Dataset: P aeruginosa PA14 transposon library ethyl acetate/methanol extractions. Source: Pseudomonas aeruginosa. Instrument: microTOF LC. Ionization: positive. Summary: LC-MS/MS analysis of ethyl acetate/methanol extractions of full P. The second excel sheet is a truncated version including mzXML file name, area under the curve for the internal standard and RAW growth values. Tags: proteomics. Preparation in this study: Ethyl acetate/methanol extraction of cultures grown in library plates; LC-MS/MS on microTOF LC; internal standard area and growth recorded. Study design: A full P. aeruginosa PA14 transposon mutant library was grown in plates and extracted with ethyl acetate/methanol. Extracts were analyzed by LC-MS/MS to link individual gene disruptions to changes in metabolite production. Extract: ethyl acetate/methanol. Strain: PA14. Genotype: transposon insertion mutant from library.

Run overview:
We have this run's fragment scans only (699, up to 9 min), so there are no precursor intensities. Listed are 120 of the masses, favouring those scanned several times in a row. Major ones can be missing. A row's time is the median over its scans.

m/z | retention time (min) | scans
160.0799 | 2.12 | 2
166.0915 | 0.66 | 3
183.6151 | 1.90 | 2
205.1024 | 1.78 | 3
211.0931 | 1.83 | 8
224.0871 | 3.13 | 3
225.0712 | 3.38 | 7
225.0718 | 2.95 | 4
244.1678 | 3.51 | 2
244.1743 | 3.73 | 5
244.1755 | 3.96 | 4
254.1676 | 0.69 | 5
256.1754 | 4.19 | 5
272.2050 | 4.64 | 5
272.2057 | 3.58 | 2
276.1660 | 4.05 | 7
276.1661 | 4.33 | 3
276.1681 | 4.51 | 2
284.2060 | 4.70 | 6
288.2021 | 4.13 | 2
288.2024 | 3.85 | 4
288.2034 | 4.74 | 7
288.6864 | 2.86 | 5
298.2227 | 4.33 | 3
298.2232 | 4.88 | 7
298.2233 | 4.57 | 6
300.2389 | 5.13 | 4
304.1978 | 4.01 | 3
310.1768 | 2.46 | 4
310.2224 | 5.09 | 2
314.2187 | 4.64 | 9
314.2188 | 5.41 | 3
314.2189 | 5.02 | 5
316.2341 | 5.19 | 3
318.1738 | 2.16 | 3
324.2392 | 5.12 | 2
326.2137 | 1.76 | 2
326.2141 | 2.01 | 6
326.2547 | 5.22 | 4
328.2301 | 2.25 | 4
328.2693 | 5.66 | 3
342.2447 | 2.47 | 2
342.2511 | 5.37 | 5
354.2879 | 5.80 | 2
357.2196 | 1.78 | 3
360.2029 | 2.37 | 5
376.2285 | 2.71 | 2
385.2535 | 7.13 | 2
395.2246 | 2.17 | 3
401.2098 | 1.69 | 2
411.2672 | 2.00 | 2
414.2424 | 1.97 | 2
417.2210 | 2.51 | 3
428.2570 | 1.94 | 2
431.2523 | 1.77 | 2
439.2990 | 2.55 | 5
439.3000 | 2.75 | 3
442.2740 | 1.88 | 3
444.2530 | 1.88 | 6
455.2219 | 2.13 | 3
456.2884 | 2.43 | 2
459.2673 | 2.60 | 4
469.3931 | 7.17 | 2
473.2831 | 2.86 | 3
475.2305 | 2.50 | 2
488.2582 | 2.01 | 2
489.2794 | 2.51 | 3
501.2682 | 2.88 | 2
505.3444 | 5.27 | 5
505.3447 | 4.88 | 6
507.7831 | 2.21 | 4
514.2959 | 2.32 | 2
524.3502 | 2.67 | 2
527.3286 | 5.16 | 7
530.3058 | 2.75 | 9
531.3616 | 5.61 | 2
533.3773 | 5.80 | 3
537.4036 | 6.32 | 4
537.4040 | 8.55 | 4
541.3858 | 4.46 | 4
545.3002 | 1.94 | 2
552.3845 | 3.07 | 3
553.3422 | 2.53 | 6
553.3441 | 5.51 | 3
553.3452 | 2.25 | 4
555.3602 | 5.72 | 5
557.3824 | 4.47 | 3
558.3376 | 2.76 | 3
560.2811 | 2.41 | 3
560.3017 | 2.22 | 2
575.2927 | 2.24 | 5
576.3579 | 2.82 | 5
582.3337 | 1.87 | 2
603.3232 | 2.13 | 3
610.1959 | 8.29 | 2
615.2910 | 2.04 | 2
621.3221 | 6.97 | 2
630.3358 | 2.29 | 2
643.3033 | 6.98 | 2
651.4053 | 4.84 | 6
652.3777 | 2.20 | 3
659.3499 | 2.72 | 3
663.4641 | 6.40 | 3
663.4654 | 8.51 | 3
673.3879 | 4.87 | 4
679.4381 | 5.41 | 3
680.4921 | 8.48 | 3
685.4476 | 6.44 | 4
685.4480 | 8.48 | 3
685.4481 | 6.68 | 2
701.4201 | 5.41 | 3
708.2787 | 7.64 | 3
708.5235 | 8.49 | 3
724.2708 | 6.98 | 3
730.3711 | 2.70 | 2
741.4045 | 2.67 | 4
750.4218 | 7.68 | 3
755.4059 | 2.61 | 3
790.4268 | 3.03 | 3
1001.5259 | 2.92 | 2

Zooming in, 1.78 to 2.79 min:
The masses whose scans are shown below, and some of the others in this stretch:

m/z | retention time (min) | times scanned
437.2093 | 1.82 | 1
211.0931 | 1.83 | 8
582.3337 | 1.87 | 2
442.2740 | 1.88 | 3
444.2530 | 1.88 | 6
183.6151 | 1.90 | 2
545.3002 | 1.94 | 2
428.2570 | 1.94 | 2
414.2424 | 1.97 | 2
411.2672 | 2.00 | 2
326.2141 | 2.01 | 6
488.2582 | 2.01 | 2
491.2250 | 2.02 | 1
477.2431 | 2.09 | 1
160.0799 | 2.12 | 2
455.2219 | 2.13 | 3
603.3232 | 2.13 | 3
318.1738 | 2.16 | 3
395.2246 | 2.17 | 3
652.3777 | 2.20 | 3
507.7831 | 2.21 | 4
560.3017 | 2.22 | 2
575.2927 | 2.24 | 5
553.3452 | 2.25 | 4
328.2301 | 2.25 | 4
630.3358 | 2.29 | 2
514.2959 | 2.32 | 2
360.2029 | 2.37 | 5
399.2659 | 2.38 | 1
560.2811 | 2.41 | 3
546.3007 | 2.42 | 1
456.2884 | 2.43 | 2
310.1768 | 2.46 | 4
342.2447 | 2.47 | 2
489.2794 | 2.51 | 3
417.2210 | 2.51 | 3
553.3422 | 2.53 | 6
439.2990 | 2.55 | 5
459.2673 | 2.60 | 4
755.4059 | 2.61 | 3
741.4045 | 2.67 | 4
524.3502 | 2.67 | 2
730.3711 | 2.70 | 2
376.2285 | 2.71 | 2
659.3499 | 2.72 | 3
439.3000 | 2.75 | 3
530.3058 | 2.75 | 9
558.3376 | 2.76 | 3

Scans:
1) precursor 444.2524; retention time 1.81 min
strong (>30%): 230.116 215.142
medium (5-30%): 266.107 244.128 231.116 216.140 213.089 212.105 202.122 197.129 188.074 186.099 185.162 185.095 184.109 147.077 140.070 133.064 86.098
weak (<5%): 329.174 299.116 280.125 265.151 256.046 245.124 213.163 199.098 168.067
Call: Likely formula C19H33N5O7 ([M+H]+, ion C19H34N5O7+).
Chance of each structure for C19H33N5O7 [M+H]+: 14% CC(C)C(NC(=O)C1CCCN1C(=O)C(NC(=O)C(N)CCC(N)=O)C(C)O)C(=O)O (in silico); 3% CC(C)C(NC(=O)C1CCCN1C(=O)C(CCC(N)=O)NC(=O)C(N)C(C)O)C(=O)O (in silico); 83% none of these
Annotated peaks: m/z 86.098 C5H12N+; m/z 133.064 C9H9O+; m/z 140.070 C7H10NO2+; m/z 147.077 C5H11N2O3+; m/z 168.067 C8H10NO3+; m/z 185.095 C13H13O+; m/z 197.129 C10H17N2O2+; m/z 202.122 C13H16NO+; m/z 213.163 C16H21+; m/z 215.142 C15H19O+; m/z 216.140 C14H18NO+; m/z 244.128 C10H18N3O4+; m/z 245.124 C9H17N4O4+; m/z 266.107 C7H16N5O6+

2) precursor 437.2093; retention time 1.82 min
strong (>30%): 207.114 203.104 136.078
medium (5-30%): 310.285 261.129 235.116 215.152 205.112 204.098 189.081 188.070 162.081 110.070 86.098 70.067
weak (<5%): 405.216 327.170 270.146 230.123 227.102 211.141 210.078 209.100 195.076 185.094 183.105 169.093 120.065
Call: Likely formula C20H28N4O7 ([M+H]+, ion C20H29N4O7+). This scan alone may not settle the call.
Chance of each structure for C20H28N4O7 [M+H]+: 7% CC(NC(=O)C(N)Cc1ccc(O)cc1)C(=O)N1CCCC1C(=O)NC(CO)C(=O)O (in silico); 5% CC(N)C(=O)NC(Cc1ccc(O)cc1)C(=O)N1CCCC1C(=O)NC(CO)C(=O)O (in silico); 88% none of these
Annotated peaks: m/z 70.067 C4H8N+; m/z 86.098 C5H12N+; m/z 110.070 C5H8N3+; m/z 120.065 C4H10NO3+; m/z 188.070 C11H10NO2+; m/z 195.076 C9H11N2O3+; m/z 203.104 C8H15N2O4+; m/z 204.098 C7H14N3O4+; m/z 207.114 C11H15N2O2+; m/z 210.078 C10H12NO4+; m/z 211.141 C6H19N4O4+; m/z 227.102 C10H15N2O4+; m/z 235.116 C10H19O6+

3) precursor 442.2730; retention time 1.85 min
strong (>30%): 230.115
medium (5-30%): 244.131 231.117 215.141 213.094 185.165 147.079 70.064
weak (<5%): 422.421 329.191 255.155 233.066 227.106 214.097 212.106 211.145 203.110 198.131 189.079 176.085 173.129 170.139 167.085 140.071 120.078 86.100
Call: Likely formula C20H35N5O6 ([M+H]+, ion C20H36N5O6+).
Chance of each structure for C20H35N5O6 [M+H]+: 6% CCC(C)C(N)C(=O)NC(C(=O)N1CCCC1C(=O)NC(CC(N)=O)C(=O)O)C(C)C (in silico); 4% CC(C)CC(N)C(=O)NC(C(=O)N1CCCC1C(=O)NC(CC(N)=O)C(=O)O)C(C)C (in silico); 90% none of these
Annotated peaks: m/z 70.064 C4H8N+; m/z 173.129 C8H17N2O2+; m/z 185.165 C10H21N2O+; m/z 244.131 C10H18N3O4+

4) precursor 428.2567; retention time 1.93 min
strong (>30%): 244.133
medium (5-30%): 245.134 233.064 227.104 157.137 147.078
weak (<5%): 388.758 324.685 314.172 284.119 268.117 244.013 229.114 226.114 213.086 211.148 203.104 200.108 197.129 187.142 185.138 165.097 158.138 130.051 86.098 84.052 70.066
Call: Best ion formula, uncertain: C19H34N5O6+.
Chance of each structure for C19H33N5O6 [M+H]+: 9% CCC(C)C(NC(=O)C(C)N)C(=O)N1CCCC1C(=O)NC(CCC(N)=O)C(=O)O (in silico); 4% CC(C)CC(NC(=O)C(C)N)C(=O)N1CCCC1C(=O)NC(CCC(N)=O)C(=O)O (in silico); 87% none of these
Annotated peaks: m/z 70.066 C4H8N+; m/z 229.114 C5H17N4O6+

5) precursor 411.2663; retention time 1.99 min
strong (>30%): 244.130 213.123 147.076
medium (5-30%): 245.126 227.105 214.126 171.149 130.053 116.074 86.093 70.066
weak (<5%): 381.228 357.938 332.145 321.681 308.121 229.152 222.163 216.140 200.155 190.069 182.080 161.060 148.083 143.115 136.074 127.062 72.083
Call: Tentatively CC(C)C(N)C(=O)NC(C(=O)N1CCCC1C(=O)N1CCCC1C(=O)O)C(C)C or a related isomer (C20H34N4O5, [M+H]+). Likely class: Polypeptides.
Annotated peaks: m/z 70.066 C4H8N+; m/z 147.076 C5H11N2O3+; m/z 171.149 C9H19N2O+; m/z 213.123 C10H17N2O3+; m/z 227.105 C10H15N2O4+; m/z 229.152 C11H21N2O3+; m/z 244.130 C10H18N3O4+; m/z 245.126 C9H17N4O4+

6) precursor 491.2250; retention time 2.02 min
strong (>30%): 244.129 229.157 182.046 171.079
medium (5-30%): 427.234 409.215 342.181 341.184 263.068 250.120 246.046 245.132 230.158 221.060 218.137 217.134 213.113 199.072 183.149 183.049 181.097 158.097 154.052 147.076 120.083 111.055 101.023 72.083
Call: Best ion formula, uncertain: C22H31N6O7+. Another ion of the same compound would help confirm this.
Annotated peaks: m/z 101.023 C4H5O3+; m/z 111.055 C5H7N2O+; m/z 147.076 C5H11N2O3+; m/z 158.097 C11H12N+; m/z 181.097 C9H13N2O2+; m/z 183.149 C10H19N2O+; m/z 217.134 C13H17N2O+; m/z 244.129 C10H18N3O4+; m/z 246.046 C6H8N5O6+; m/z 409.215 C18H29N6O5+ (C4H2O2 lost)

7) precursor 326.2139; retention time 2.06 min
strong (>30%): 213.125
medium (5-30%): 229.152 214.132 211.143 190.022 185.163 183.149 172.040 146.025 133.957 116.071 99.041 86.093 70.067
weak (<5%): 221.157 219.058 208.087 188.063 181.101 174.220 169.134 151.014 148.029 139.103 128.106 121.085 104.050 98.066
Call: Best ion formula, uncertain: C21H28NO2+. This scan alone may not settle the call.
Annotated peaks: m/z 70.067 C4H8N+; m/z 104.050 C7H6N+; m/z 116.071 C5H10NO2+; m/z 172.040 C10H6NO2+; m/z 181.101 C14H13+; m/z 213.125 C15H17O+

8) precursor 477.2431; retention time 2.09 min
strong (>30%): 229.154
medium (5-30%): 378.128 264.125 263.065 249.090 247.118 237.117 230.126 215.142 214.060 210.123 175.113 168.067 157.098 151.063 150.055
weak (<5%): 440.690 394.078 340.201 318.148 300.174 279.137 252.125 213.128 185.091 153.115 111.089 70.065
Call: Likely formula C20H36N4O7S ([M+H]+, ion C20H37N4O7S+). This scan alone may not settle the call.
Annotated peaks: m/z 70.065 C4H8N+; m/z 150.055 C8H8NO2+; m/z 157.098 C7H13N2O2+; m/z 175.113 C12H15O+; m/z 185.091 C8H13N2O3+; m/z 210.123 C10H16N3O2+; m/z 214.060 C11H8N3O2+; m/z 215.142 C15H19O+; m/z 229.154 C11H21N2O3+; m/z 263.065 C4H15N4O7S+; m/z 318.148 C13H24N3O4S+

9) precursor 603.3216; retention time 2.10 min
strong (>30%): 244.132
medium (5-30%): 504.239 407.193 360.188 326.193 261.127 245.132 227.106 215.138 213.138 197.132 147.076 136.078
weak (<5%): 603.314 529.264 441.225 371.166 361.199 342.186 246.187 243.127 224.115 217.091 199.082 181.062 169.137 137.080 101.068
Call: Likely CC(C)C(N)C(=O)N1CCCC1C(=O)NC(Cc1ccc(O)cc1)C(=O)N1CCCC1C(=O)NC(CCC(N)=O)C(=O)O or a close isomer (C29H42N6O8, [M+H]+). This scan alone may not settle the call.
Annotated peaks: m/z 147.076 C5H11N2O3+; m/z 197.132 C15H17+; m/z 213.138 C14H17N2+; m/z 215.138 C10H19N2O3+; m/z 244.132 C15H18NO2+; m/z 245.132 C19H17+; m/z 261.127 C19H17O+; m/z 504.239 C25H34N3O8+ (C4H9N3 lost); m/z 603.314 C29H43N6O8+ precursor

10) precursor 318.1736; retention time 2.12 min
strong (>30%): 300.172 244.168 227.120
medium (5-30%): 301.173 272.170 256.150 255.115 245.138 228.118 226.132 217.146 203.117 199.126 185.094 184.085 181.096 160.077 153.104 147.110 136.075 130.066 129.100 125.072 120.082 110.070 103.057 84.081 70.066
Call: Best ion formula, uncertain: C18H24NO4+. This scan alone may not settle the call. Some main peaks are unassigned, so the spectrum may be mixed.

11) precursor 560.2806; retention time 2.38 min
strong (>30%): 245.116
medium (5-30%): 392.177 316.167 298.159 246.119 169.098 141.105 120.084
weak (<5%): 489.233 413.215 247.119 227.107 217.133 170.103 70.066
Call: Likely CC(N)C(=O)N1CCCC1C(=O)NC(Cc1ccccc1)C(=O)N1CCCC1C(=O)NC(CCC(=O)O)C(=O)O or a close isomer (C27H37N5O8, [M+H]+).
Annotated peaks: m/z 70.066 C4H8N+; m/z 169.098 C8H13N2O2+; m/z 217.133 C13H17N2O+

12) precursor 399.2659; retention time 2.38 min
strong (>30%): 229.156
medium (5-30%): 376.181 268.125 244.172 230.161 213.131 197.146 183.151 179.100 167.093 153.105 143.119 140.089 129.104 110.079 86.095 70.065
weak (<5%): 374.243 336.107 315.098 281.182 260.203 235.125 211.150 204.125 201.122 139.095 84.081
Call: Best ion formula, uncertain: C19H35N4O5+. This scan alone may not settle the call.
Chance of each structure for C19H34N4O5 [M+H]+: 11% CCC(C)C(NC(=O)C1CCCN1C(=O)C(NC(=O)C(C)N)C(C)C)C(=O)O; 89% none of these
Annotated peaks: m/z 70.065 C4H8N+; m/z 84.081 C5H10N+; m/z 86.095 C5H12N+; m/z 129.104 C6H13N2O+; m/z 143.119 C7H15N2O+; m/z 183.151 C10H19N2O+; m/z 201.122 C9H17N2O3+; m/z 204.125 C9H18NO4+; m/z 211.150 C16H19+; m/z 229.156 C11H21N2O3+; m/z 244.172 C16H22NO+; m/z 260.203 C17H26NO+; m/z 281.182 C10H25N4O5+

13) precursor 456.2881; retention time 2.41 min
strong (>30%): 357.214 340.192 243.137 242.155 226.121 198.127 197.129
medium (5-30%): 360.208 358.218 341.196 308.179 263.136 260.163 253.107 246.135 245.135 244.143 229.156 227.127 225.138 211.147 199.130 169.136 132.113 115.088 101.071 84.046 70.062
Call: Likely formula C21H37N5O6 ([M+H]+, ion C21H38N5O6+). This scan alone may not settle the call.
Chance of each structure for C21H37N5O6 [M+H]+: 14% CC(C)CC(NC(=O)C(CCC(N)=O)NC(=O)C1CCCN1C(=O)C(N)C(C)C)C(=O)O (in silico); 4% CCC(C)C(NC(=O)C(CCC(N)=O)NC(=O)C1CCCN1C(=O)C(N)C(C)C)C(=O)O (in silico); 82% none of these
Annotated peaks: m/z 101.071 C4H9N2O+; m/z 115.088 C5H11N2O+; m/z 132.113 C5H14N3O+; m/z 197.129 C10H17N2O2+; m/z 198.127 C14H16N+; m/z 211.147 C16H19+; m/z 225.138 C15H17N2+; m/z 242.155 C16H20NO+; m/z 253.107 C13H17O5+; m/z 357.214 C16H29N4O5+ (C5H9NO lost)

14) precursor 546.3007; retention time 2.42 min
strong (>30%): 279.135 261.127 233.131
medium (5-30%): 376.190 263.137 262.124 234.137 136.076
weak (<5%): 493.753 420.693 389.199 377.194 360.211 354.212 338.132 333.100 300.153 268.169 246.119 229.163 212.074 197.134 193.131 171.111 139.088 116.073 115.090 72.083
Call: Tentatively CC(N)C(=O)NC(C(=O)N1CCCC1C(=O)NC(Cc1ccc(O)cc1)C(=O)N1CCCC1C(=O)O)C(C)C or a related isomer (C27H39N5O7, [M+H]+).
Chance of each structure for C27H39N5O7 [M+H]+: 33% CC(N)C(=O)NC(C(=O)N1CCCC1C(=O)NC(Cc1ccc(O)cc1)C(=O)N1CCCC1C(=O)O)C(C)C; 67% none of these
Annotated peaks: m/z 136.076 C8H10NO+; m/z 261.127 C19H17O+; m/z 262.124 C18H16NO+; m/z 354.212 C16H28N5O4+

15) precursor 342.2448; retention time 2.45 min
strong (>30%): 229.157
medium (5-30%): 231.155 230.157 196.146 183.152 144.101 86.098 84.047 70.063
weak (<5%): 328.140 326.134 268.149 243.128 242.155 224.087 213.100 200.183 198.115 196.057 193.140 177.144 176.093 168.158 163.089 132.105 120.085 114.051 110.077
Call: Best ion formula, uncertain: C22H32NO2+. This scan alone may not settle the call.
Annotated peaks: m/z 70.063 C4H8N+; m/z 86.098 C5H12N+; m/z 144.101 C7H14NO2+; m/z 229.157 C16H21O+; m/z 230.157 C15H20NO+; m/z 242.155 C16H20NO+

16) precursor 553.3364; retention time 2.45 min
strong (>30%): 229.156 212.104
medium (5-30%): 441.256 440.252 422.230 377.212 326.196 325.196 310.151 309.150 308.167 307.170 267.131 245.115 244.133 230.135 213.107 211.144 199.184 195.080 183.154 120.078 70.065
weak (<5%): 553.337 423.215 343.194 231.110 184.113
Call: Likely formula C26H44N6O7 ([M+H]+, ion C26H45N6O7+). This scan alone may not settle the call.
Chance of each structure for C26H44N6O7 [M+H]+: 39% CC(C)CC(N)C(=O)N1CCCC1C(=O)NC(C(=O)N1CCCC1C(=O)NC(CCC(N)=O)C(=O)O)C(C)C; 5% CCC(C)C(N)C(=O)N1CCCC1C(=O)NC(C(=O)N1CCCC1C(=O)NC(CCC(N)=O)C(=O)O)C(C)C (in silico); 56% none of these
Annotated peaks: m/z 70.065 C4H8N+; m/z 120.078 C3H10N3O2+; m/z 184.113 C13H14N+; m/z 195.080 C14H11O+; m/z 211.144 C11H19N2O2+; m/z 231.110 C8H15N4O4+; m/z 244.133 C15H18NO2+; m/z 307.170 C10H23N6O5+; m/z 308.167 C13H26NO7+; m/z 309.150 C9H21N6O6+; m/z 310.151 C13H20N5O4+; m/z 422.230 C21H32N3O6+; m/z 423.215 C21H31N2O7+; m/z 553.337 C26H45N6O7+ precursor

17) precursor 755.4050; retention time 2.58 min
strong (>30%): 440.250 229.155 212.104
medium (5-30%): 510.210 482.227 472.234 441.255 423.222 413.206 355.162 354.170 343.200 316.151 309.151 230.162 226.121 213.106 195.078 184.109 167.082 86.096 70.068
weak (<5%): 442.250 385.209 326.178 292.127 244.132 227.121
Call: Likely formula C33H54N8O12 ([M+H]+, ion C33H55N8O12+).
Annotated peaks: m/z 86.096 C5H12N+; m/z 167.082 C8H11N2O2+; m/z 184.109 C8H14N3O2+; m/z 195.078 C9H11N2O3+; m/z 212.104 C9H14N3O3+; m/z 226.121 C15H16NO+; m/z 229.155 C11H21N2O3+; m/z 230.162 C9H20N5O2+

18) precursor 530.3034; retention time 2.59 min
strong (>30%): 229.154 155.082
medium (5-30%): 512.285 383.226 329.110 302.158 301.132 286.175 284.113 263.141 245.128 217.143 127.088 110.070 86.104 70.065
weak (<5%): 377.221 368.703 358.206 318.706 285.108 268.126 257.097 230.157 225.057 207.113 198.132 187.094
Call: Tentatively CCC(C)C(NC(=O)C1CCCN1C(=O)CNC(=O)C1CCCN1C(=O)C(N)Cc1ccccc1)C(=O)O or a related isomer (C27H39N5O6, [M+H]+). Likely class: Polypeptides. This scan alone may not settle the call.
Chance of each structure for C27H39N5O6 [M+H]+: 33% CCC(C)C(NC(=O)C1CCCN1C(=O)CNC(=O)C1CCCN1C(=O)C(N)Cc1ccccc1)C(=O)O; 7% CC(C)CC(NC(=O)C1CCCN1C(=O)CNC(=O)C1CCCN1C(=O)C(N)Cc1ccccc1)C(=O)O (in silico); 3% CCC(C)C(NC(=O)C1CCCN1C(=O)C(Cc1ccccc1)NC(=O)C1CCCN1C(=O)CN)C(=O)O; 57% none of these
Annotated peaks: m/z 70.065 C4H8N+; m/z 110.070 C5H8N3+; m/z 127.088 C6H11N2O+; m/z 155.082 C7H11N2O2+; m/z 207.113 C11H15N2O2+; m/z 229.154 C11H21N2O3+; m/z 245.128 C14H17N2O2+; m/z 257.097 C19H13O+; m/z 285.108 C12H17N2O6+; m/z 301.132 C15H17N4O3+; m/z 329.110 C17H17N2O5+; m/z 358.206 C15H28N5O5+; m/z 512.285 C27H38N5O5+ (H2O lost)

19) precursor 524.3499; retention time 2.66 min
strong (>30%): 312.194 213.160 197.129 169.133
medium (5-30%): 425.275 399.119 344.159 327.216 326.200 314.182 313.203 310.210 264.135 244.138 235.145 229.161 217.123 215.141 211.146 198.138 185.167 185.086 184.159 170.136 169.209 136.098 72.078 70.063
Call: Likely formula C26H45N5O6 ([M+H]+, ion C26H46N5O6+). This scan alone may not settle the call.
Chance of each structure for C26H45N5O6 [M+H]+: 48% CC(C)CC(NC(=O)C(N)C(C)C)C(=O)N1CCCC1C(=O)NC(C(=O)N1CCCC1C(=O)O)C(C)C; 3% CCC(C)C(NC(=O)C(N)C(C)C)C(=O)N1CCCC1C(=O)NC(C(=O)N1CCCC1C(=O)O)C(C)C (in silico); 49% none of these
Annotated peaks: m/z 136.098 C5H14NO3+; m/z 169.133 C9H17N2O+; m/z 185.167 C10H21N2O+; m/z 197.129 C10H17N2O2+; m/z 211.146 C11H19N2O2+; m/z 213.160 C11H21N2O2+; m/z 217.123 C14H17O2+; m/z 229.161 C16H21O+; m/z 235.145 C13H19N2O2+; m/z 244.138 C9H18N5O3+; m/z 264.135 C13H18N3O3+; m/z 312.194 C15H26N3O4+; m/z 314.182 C13H24N5O4+; m/z 326.200 C11H28N5O6+; m/z 327.216 C18H31O5+; m/z 344.159 C13H22N5O6+; m/z 425.275 C21H37N4O5+ (C5H9NO lost)

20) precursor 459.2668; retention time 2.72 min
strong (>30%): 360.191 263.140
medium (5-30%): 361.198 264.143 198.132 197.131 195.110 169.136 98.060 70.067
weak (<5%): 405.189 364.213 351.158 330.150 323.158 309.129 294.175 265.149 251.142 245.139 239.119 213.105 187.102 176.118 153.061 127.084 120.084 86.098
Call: Likely formula C24H34N4O5 ([M+H]+, ion C24H35N4O5+). This scan alone may not settle the call.
Chance of each structure for C24H34N4O5 [M+H]+: 16% CC(C)C(N)C(=O)N1CCCC1C(=O)N1CCCC1C(=O)NC(Cc1ccccc1)C(=O)O (in silico); 84% none of these
Annotated peaks: m/z 70.067 C4H8N+; m/z 98.060 C5H8NO+; m/z 197.131 C15H17+; m/z 239.119 C15H15N2O+; m/z 251.142 C18H19O+; m/z 263.140 C14H19N2O3+; m/z 323.158 C16H23N2O5+; m/z 360.191 C19H26N3O4+ (C5H9NO lost); m/z 364.213 C20H30NO5+ (C4H5N3 lost)

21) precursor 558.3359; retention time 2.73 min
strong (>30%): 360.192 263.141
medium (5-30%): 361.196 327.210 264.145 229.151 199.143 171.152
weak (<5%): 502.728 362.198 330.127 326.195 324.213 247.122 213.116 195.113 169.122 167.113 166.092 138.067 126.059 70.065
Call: Likely CC(C)C(N)C(=O)NC(C(=O)N1CCCC1C(=O)N1CCCC1C(=O)NC(Cc1ccccc1)C(=O)O)C(C)C or a close isomer (C29H43N5O6, [M+H]+).
Annotated peaks: m/z 167.113 C4H15N4O3+; m/z 199.143 C10H19N2O2+; m/z 360.192 C19H26N3O4+

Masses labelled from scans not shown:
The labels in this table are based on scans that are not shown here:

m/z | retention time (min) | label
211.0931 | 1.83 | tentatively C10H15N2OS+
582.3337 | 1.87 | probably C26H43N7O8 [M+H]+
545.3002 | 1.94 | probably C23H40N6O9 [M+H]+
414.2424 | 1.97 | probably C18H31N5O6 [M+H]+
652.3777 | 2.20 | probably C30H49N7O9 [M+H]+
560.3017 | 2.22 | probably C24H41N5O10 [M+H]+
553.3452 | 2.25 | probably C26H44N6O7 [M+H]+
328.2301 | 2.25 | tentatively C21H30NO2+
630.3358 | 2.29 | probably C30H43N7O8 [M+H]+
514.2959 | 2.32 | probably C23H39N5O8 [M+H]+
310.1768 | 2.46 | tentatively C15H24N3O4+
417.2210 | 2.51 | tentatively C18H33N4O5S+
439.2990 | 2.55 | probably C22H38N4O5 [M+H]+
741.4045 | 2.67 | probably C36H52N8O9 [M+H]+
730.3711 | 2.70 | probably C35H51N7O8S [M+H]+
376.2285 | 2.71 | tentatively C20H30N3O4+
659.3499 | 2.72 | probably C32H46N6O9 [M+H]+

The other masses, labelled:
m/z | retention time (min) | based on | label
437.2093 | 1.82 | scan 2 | probably C20H28N4O7 [M+H]+
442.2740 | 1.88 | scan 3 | probably C20H35N5O6 [M+H]+
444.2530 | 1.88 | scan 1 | probably C19H33N5O7 [M+H]+
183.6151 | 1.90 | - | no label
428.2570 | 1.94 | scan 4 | tentatively C19H34N5O6+
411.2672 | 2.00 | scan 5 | tentatively CC(C)C(N)C(=O)NC(C(=O)N1CCCC1C(=O)N1CCCC1C(=O)O)C(C)C or an isomer, C20H34N4O5 [M+H]+
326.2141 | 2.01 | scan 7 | tentatively C21H28NO2+
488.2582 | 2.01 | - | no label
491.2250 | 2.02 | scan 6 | tentatively C22H31N6O7+
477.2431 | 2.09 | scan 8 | probably C20H36N4O7S [M+H]+
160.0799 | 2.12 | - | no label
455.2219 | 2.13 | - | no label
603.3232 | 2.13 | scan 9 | likely CC(C)C(N)C(=O)N1CCCC1C(=O)NC(Cc1ccc(O)cc1)C(=O)N1CCCC1C(=O)NC(CCC(N)=O)C(=O)O or an isomer, C29H42N6O8 [M+H]+
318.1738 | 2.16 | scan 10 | tentatively C18H24NO4+ (the spectrum may be mixed)
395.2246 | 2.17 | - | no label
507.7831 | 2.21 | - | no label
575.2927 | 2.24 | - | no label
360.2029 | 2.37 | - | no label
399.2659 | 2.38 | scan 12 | tentatively C19H35N4O5+
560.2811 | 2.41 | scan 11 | likely CC(N)C(=O)N1CCCC1C(=O)NC(Cc1ccccc1)C(=O)N1CCCC1C(=O)NC(CCC(=O)O)C(=O)O or an isomer, C27H37N5O8 [M+H]+
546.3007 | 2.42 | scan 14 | tentatively CC(N)C(=O)NC(C(=O)N1CCCC1C(=O)NC(Cc1ccc(O)cc1)C(=O)N1CCCC1C(=O)O)C(C)C or an isomer, C27H39N5O7 [M+H]+
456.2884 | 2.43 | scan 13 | probably C21H37N5O6 [M+H]+
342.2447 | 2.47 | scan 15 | tentatively C22H32NO2+
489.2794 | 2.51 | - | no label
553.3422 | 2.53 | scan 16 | probably C26H44N6O7 [M+H]+
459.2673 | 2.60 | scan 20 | probably C24H34N4O5 [M+H]+
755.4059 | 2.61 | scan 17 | probably C33H54N8O12 [M+H]+
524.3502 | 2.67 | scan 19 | probably C26H45N5O6 [M+H]+
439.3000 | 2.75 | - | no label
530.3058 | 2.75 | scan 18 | tentatively CCC(C)C(NC(=O)C1CCCN1C(=O)CNC(=O)C1CCCN1C(=O)C(N)Cc1ccccc1)C(=O)O or an isomer, C27H39N5O6 [M+H]+
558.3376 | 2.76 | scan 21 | likely CC(C)C(N)C(=O)NC(C(=O)N1CCCC1C(=O)N1CCCC1C(=O)NC(Cc1ccccc1)C(=O)O)C(C)C or an isomer, C29H43N5O6 [M+H]+